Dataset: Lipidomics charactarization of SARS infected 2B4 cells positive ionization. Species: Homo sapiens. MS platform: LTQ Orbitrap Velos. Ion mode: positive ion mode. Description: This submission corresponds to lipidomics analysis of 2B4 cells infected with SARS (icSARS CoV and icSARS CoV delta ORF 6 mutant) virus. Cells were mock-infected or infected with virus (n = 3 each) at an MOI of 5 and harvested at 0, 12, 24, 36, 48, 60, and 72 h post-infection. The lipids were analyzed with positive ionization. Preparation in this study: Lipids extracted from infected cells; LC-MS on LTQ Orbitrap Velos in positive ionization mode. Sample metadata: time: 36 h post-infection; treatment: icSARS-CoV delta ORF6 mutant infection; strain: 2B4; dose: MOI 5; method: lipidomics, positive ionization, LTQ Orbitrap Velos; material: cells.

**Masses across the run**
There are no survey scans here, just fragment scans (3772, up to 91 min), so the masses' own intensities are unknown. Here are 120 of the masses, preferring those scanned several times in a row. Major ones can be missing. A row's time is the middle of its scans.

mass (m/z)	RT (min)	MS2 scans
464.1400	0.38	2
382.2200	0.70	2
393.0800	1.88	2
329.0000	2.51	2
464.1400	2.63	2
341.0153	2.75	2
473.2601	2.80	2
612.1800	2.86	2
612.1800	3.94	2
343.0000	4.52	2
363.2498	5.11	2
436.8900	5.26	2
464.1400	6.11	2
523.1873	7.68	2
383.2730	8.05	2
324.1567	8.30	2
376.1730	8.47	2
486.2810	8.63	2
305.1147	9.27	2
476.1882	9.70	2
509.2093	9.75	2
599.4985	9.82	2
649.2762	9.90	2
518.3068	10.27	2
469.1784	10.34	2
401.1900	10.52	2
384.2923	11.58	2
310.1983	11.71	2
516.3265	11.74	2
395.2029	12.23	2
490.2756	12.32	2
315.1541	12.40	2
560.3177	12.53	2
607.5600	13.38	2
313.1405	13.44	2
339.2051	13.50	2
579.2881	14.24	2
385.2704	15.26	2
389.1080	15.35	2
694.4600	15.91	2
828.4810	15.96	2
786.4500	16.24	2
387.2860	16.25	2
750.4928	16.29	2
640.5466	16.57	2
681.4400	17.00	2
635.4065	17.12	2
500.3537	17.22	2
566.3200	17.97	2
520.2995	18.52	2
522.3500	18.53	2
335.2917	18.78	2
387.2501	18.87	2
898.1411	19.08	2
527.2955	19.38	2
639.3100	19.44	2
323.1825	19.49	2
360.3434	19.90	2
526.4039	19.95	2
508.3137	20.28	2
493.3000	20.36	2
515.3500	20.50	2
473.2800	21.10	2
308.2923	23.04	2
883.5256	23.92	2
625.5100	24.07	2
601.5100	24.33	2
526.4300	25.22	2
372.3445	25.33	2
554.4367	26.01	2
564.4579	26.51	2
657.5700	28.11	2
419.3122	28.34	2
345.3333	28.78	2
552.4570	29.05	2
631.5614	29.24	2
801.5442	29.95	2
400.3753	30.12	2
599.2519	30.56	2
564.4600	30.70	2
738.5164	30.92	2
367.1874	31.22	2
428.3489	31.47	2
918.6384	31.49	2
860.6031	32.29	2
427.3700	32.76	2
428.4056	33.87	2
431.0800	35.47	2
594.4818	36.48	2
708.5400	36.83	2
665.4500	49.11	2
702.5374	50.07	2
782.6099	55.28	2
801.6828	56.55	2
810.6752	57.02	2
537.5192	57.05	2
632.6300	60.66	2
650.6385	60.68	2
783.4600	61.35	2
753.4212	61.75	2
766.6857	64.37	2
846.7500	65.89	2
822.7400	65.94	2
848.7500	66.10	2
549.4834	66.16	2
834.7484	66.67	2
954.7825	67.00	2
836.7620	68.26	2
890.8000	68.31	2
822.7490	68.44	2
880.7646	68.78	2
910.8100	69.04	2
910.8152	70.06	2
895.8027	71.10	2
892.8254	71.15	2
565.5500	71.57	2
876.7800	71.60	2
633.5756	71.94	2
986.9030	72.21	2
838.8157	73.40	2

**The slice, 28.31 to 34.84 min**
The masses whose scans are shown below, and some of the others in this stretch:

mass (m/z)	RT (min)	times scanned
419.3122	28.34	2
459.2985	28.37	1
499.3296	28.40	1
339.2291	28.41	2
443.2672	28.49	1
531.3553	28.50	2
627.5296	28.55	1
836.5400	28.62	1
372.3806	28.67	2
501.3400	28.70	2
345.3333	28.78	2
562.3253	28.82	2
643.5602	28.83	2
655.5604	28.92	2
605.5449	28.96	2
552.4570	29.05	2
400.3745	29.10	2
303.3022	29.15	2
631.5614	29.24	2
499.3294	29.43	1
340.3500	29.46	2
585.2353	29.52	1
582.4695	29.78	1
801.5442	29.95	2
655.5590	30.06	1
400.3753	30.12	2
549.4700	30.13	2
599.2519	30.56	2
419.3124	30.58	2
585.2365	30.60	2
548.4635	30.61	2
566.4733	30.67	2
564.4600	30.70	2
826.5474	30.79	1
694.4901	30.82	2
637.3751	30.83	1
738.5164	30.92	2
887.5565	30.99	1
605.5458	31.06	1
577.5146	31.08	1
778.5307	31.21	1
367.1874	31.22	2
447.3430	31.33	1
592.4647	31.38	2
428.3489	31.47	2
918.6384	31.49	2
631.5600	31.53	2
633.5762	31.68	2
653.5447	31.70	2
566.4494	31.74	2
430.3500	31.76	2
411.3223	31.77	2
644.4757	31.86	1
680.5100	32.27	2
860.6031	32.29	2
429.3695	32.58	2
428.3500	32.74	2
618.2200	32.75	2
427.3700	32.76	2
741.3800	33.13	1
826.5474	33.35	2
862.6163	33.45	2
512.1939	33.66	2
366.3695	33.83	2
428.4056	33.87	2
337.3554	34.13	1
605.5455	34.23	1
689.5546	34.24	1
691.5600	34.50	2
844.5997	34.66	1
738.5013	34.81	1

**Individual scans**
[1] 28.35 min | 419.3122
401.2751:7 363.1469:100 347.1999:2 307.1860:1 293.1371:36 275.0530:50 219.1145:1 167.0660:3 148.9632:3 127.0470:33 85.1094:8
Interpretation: The ion is C26H43O4+. This scan alone may not settle the call. Some main peaks are unassigned, so the spectrum may be mixed.

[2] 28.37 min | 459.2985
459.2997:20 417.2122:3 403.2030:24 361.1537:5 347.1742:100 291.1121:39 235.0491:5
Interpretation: Likely formula C28H43O3P ([M+H]+, ion C28H44O3P+).
Chance of each structure for C28H43O3P [M+H]+:
  bis(2,4-ditert-butylphenyl) hydrogen phosphite, CC(C)(C)c1ccc(OP(O)Oc2ccc(C(C)(C)C)cc2C(C)(C)C)c(C(C)(C)C)c1: 0.24
  CC(C)(C)CC(C)(C)c1ccc(OP(O)Oc2ccc(C(C)(C)CC(C)(C)C)cc2)cc1: 0.05
  bis(3,4-ditert-butylphenyl) hydrogen phosphite, CC(C)(C)c1ccc(OP(O)Oc2ccc(C(C)(C)C)c(C(C)(C)C)c2)cc1C(C)(C)C: 0.05
  bis(4-tert-butylphenyl) 2-ethylhexyl phosphite, CCCCC(CC)COP(Oc1ccc(C(C)(C)C)cc1)Oc1ccc(C(C)(C)C)cc1: 0.04
  bis(2,6-ditert-butylphenyl) hydrogen phosphite, CC(C)(C)c1cccc(C(C)(C)C)c1OP(O)Oc1c(C(C)(C)C)cccc1C(C)(C)C: 0.04
  something else: 0.58
Peak assignments:
  291.1121: C16H20O3P+ (C12H24 lost)
  347.1742: C20H28O3P+ (C8H16 lost)
  459.2997: precursor

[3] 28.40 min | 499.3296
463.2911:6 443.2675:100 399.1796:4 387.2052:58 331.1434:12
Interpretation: Best ion formula, uncertain: C31H48O3P+.
Peak assignments:
  331.1434: C19H24O3P+ (C12H24 lost)
  387.2052: C23H32O3P+ (C8H16 lost)
  443.2675: C27H40O3P+ (C4H8 lost)

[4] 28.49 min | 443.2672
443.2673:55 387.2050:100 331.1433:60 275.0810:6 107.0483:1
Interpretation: Best ion formula, uncertain: C27H40O3P+.
Peak assignments:
  275.0810: C15H16O3P+ (C12H24 lost)
  331.1433: C19H24O3P+ (C8H16 lost)
  387.2050: C23H32O3P+ (C4H8 lost)
  443.2673: precursor

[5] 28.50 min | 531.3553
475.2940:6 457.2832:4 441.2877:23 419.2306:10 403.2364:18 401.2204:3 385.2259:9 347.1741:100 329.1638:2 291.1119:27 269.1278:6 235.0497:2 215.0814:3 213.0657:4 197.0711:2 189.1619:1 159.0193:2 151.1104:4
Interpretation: Likely formula C32H51O4P ([M+H]+, ion C32H52O4P+).
Chance of each structure for C32H51O4P [M+H]+:
  CC(C)(C)c1ccc(OP(OCCCCO)Oc2ccc(C(C)(C)C)cc2C(C)(C)C)c(C(C)(C)C)c1 (in silico): 0.15
  something else: 0.85
Peak assignments:
  213.0657: C10H14O3P+
  269.1278: C14H22O3P+
  291.1119: C16H20O3P+
  347.1741: C20H28O3P+ (C12H24O lost)
  403.2364: C24H36O3P+ (C8H16O lost)
  419.2306: C24H36O4P+ (C8H16 lost)
  475.2940: C28H44O4P+ (C4H8 lost)

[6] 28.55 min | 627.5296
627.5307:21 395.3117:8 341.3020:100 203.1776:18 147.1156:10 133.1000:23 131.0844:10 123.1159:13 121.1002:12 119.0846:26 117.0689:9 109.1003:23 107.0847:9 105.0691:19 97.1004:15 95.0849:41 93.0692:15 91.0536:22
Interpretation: Likely formula C41H72O5 ([M+H-H2O]+, ion C41H71O4+).
Peak assignments:
  91.0536: C7H7+
  93.0692: C7H9+
  95.0849: C7H11+
  97.1004: C7H13+
  105.0691: C8H9+
  107.0847: C8H11+
  109.1003: C8H13+
  117.0689: C9H9+
  119.0846: C9H11+
  121.1002: C9H13+
  123.1159: C9H15+
  131.0844: C10H11+
  133.1000: C10H13+
  147.1156: C11H15+
  203.1776: C15H23+
  341.3020: C21H41O3+
  395.3117: C24H43O4+
  627.5307: precursor

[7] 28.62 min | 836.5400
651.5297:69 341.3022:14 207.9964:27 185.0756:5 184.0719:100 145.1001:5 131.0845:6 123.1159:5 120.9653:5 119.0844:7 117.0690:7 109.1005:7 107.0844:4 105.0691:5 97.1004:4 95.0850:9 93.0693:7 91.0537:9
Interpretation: Lipid: PS 40:6 (C46H78NO10P, [M+H]+).
Peak assignments:
  91.0537: C7H7+
  93.0693: C7H9+
  95.0850: C7H11+
  97.1004: C7H13+
  105.0691: C8H9+
  109.1005: C8H13+
  117.0690: C9H9+
  119.0844: C9H11+
  123.1159: C9H15+
  131.0845: C10H11+
  145.1001: C11H13+
  341.3022: C21H41O3+

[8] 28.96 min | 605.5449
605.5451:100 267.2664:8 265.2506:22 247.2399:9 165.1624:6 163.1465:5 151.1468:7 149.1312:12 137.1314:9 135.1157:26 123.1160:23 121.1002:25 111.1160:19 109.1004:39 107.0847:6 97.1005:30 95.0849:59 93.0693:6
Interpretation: Likely formula C39H74O5 ([M+H-H2O]+, ion C39H73O4+).
Peak assignments:
  93.0693: C7H9+
  95.0849: C7H11+
  97.1005: C7H13+
  107.0847: C8H11+
  109.1004: C8H13+
  111.1160: C8H15+
  121.1002: C9H13+
  123.1160: C9H15+
  135.1157: C10H15+
  137.1314: C10H17+
  149.1312: C11H17+
  151.1468: C11H19+
  163.1465: C12H19+
  165.1624: C12H21+
  247.2399: C18H31+
  265.2506: C18H33O+
  267.2664: C18H35O+
  605.5451: precursor

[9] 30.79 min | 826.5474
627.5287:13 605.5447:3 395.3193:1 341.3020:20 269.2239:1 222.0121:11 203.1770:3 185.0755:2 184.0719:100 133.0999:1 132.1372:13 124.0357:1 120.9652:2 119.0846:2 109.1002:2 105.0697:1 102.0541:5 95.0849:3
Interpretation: Small ions: 132.1372 C7H18NO+, 102.0541 C4H8NO2+. No confident formula. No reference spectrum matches.

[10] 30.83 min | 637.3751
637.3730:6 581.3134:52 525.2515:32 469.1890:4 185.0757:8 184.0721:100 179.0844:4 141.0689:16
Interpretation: Precursor loses C4H8 to 581.3134. Small ions: 141.0689 C11H9+. Candidate ion formulas, none certain: C32H53N4O9+ 0.11. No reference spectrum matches.

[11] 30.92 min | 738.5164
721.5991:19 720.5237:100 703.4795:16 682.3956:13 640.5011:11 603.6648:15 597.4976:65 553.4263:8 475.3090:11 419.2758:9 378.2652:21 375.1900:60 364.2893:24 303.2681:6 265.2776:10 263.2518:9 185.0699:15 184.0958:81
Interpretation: Precursor loses H2O + NH3 to 703.4795, C2H8NO4P to 597.4976. No confident formula. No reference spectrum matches.

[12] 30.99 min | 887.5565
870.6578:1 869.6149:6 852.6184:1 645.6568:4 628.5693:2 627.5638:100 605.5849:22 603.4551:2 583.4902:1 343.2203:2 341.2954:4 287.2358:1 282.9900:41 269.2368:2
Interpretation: Likely formula C45H85O13P ([M+Na]+, ion C45H85NaO13P+). This scan alone may not settle the call.
Peak assignments:
  627.5638: C40H76NaO3+

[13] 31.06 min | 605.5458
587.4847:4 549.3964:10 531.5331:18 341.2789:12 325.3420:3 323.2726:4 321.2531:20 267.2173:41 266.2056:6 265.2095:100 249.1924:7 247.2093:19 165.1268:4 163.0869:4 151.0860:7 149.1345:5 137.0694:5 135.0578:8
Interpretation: Best ion formula, uncertain: C39H73O4+.

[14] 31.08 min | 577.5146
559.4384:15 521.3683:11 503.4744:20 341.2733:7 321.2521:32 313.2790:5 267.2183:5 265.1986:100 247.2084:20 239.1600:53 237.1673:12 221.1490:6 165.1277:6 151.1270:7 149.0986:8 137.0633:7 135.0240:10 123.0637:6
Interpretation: The ion is C37H69O4+. This scan alone may not settle the call.

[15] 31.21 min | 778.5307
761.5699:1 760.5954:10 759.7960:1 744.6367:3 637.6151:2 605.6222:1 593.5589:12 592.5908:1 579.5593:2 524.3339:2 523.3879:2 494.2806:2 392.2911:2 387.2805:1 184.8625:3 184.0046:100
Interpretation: The ion is C44H77NO8P+. This scan alone may not settle the call.

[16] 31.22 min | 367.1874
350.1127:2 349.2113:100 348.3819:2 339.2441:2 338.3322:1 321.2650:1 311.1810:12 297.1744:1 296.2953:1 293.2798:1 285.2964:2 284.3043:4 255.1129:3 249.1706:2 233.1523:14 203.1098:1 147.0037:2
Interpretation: The ion is C23H27O4+. This scan alone may not settle the call. Some main peaks are unassigned, so the spectrum may be mixed.

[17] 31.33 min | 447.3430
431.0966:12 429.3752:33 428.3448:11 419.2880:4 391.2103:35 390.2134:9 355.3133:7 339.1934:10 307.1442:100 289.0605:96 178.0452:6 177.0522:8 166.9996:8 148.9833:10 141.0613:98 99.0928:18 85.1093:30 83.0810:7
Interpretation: Best ion formula, uncertain: C28H47O4+. This scan alone may not settle the call. Some main peaks are unassigned, so the spectrum may be mixed.

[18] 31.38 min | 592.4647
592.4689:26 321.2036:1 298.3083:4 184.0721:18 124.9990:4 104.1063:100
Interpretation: Likely formula C32H66NO6P ([M+H]+, ion C32H67NO6P+).
Peak assignments:
  104.1063: C5H14NO+
  184.0721: C5H15NO4P+
  298.3083: C19H40NO+
  592.4689: precursor

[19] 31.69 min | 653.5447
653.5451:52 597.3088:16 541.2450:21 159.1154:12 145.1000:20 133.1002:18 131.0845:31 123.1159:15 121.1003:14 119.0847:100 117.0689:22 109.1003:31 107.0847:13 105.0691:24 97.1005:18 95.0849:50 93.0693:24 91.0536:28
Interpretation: The ion is C43H73O4+.
Peak assignments:
  91.0536: C7H7+
  93.0693: C7H9+
  95.0849: C7H11+
  97.1005: C7H13+
  105.0691: C8H9+
  107.0847: C8H11+
  109.1003: C8H13+
  117.0689: C9H9+
  119.0847: C9H11+
  121.1003: C9H13+
  123.1159: C9H15+
  131.0845: C10H11+
  133.1002: C10H13+
  145.1000: C11H13+
  159.1154: C12H15+
  653.5451: precursor

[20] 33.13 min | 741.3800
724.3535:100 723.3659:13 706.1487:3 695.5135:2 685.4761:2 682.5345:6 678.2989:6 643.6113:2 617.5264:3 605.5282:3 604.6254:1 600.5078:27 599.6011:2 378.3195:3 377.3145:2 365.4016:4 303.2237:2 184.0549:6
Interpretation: Best ion formula, uncertain: C42H53N4O8+.
Peak assignments:
  184.0549: C3H10N3O6+
  724.3535: C42H50N3O8+ (NH3 lost)

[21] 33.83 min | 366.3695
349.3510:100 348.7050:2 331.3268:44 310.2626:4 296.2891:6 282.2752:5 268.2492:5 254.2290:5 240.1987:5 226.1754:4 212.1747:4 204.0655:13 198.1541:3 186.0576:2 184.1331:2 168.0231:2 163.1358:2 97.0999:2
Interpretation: The ion is C24H48NO+. This scan alone may not settle the call. Some main peaks are unassigned, so the spectrum may be mixed.

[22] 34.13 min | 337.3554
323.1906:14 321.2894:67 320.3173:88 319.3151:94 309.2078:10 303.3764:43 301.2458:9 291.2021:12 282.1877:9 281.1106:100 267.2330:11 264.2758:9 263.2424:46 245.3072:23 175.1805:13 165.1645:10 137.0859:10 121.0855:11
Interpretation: Best ion formula, uncertain: C22H45N2+. This scan alone may not settle the call. Some main peaks are unassigned, so the spectrum may be mixed.

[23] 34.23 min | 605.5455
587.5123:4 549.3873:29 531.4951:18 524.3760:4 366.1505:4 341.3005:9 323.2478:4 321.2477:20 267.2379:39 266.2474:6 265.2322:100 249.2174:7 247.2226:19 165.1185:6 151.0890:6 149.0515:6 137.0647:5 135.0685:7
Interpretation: The ion is C39H73O4+. This scan alone may not settle the call.

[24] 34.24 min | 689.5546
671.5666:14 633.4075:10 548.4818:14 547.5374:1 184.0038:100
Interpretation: Best ion formula, uncertain: C38H78N2O6P+. This scan alone may not settle the call.

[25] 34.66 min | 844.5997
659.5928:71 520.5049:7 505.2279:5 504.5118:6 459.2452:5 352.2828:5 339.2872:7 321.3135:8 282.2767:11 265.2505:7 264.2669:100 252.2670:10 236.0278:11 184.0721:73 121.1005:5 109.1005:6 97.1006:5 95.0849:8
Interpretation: Fragments are those of a phosphatidylserine. Mass fits PS 40:2, C46H86NO10P, as [M+H]+.
Peak assignments:
  95.0849: C7H11+
  97.1006: C7H13+
  109.1005: C8H13+
  121.1005: C9H13+
  252.2670: C17H34N+
  264.2669: C18H34N+
  265.2505: C18H33O+
  282.2767: C18H36NO+
  321.3135: C22H41O+
  339.2872: C21H39O3+
  352.2828: C21H38NO3+
  504.5118: C34H66NO+
  520.5049: C34H66NO2+
  659.5928: C43H79O4+ (C3H8NO6P lost)

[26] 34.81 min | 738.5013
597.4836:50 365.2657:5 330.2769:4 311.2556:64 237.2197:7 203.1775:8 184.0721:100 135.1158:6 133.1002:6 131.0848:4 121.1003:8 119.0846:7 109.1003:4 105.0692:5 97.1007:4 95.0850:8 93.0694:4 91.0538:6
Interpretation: The ion is C41H73NO8P+. Likely class: Glycerophospholipids.
Peak assignments:
  91.0538: C7H7+
  95.0850: C7H11+
  105.0692: C8H9+
  109.1003: C8H13+
  119.0846: C9H11+
  121.1003: C9H13+
  133.1002: C10H13+
  135.1158: C10H15+
  184.0721: C5H15NO4P+
  203.1775: C15H23+
  237.2197: C16H29O+
  311.2556: C19H35O3+
  330.2769: C22H36NO+
  365.2657: C22H37O4+
  597.4836: C39H65O4+ (C2H8NO4P lost)

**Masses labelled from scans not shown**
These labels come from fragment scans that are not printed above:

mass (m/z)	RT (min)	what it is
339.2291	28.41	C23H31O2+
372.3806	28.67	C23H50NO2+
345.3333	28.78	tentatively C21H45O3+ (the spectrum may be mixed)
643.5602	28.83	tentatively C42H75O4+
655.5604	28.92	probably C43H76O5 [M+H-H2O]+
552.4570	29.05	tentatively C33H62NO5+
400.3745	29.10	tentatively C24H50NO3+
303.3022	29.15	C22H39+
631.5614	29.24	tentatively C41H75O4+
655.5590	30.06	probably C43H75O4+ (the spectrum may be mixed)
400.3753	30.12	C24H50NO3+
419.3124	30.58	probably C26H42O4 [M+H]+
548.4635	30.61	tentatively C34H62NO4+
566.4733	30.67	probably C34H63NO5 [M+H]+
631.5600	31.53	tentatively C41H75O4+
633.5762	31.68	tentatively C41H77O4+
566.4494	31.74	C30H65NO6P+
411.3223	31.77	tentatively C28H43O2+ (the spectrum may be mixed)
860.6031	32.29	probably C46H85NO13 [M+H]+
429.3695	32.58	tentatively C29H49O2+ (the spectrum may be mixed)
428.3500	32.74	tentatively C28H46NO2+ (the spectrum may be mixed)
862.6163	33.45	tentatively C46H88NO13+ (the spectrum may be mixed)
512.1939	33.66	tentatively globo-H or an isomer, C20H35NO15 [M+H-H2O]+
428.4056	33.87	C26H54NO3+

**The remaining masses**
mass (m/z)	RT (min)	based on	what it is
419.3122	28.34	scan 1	probably C26H43O4+ (the spectrum may be mixed)
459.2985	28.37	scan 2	probably C28H43O3P [M+H]+
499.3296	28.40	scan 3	tentatively C31H48O3P+
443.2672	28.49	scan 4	tentatively C27H40O3P+
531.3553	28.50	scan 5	probably C32H51O4P [M+H]+
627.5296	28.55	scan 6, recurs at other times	probably C41H72O5 [M+H-H2O]+ (perhaps background, or a peak's tail)
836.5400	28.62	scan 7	PS 40:6, C46H78NO10P [M+H]+
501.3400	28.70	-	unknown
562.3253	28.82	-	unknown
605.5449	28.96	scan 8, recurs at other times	probably C39H74O5 [M+H-H2O]+ (perhaps background, or a peak's tail)
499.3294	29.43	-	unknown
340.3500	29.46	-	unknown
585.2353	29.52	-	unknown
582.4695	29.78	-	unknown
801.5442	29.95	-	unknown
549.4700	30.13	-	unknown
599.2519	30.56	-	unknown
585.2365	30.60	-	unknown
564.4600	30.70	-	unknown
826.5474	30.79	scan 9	unknown
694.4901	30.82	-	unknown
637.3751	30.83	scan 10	unknown
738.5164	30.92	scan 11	unknown
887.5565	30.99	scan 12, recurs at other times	probably C45H85O13P [M+Na]+ (perhaps background, or a peak's tail)
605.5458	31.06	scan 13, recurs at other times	tentatively C39H73O4+ (perhaps background, or a peak's tail)
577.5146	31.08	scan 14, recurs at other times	probably C37H69O4+ (perhaps background, or a peak's tail)
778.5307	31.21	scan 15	probably C44H77NO8P+
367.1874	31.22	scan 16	probably C23H27O4+ (the spectrum may be mixed)
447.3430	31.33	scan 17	tentatively C28H47O4+ (the spectrum may be mixed)
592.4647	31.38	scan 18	probably C32H66NO6P [M+H]+
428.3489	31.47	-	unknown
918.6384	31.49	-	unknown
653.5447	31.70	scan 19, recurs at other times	C43H73O4+ (perhaps background, or a peak's tail)
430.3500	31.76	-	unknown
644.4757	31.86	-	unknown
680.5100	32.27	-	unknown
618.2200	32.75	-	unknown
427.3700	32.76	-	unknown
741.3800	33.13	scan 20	tentatively C42H53N4O8+
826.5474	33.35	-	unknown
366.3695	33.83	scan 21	probably C24H48NO+ (the spectrum may be mixed)
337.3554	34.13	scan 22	tentatively C22H45N2+ (the spectrum may be mixed)
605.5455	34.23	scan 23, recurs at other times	probably C39H73O4+ (perhaps background, or a peak's tail)
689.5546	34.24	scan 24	tentatively C38H78N2O6P+
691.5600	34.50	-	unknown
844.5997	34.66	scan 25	PS 40:2, C46H86NO10P [M+H]+
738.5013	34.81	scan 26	C41H73NO8P+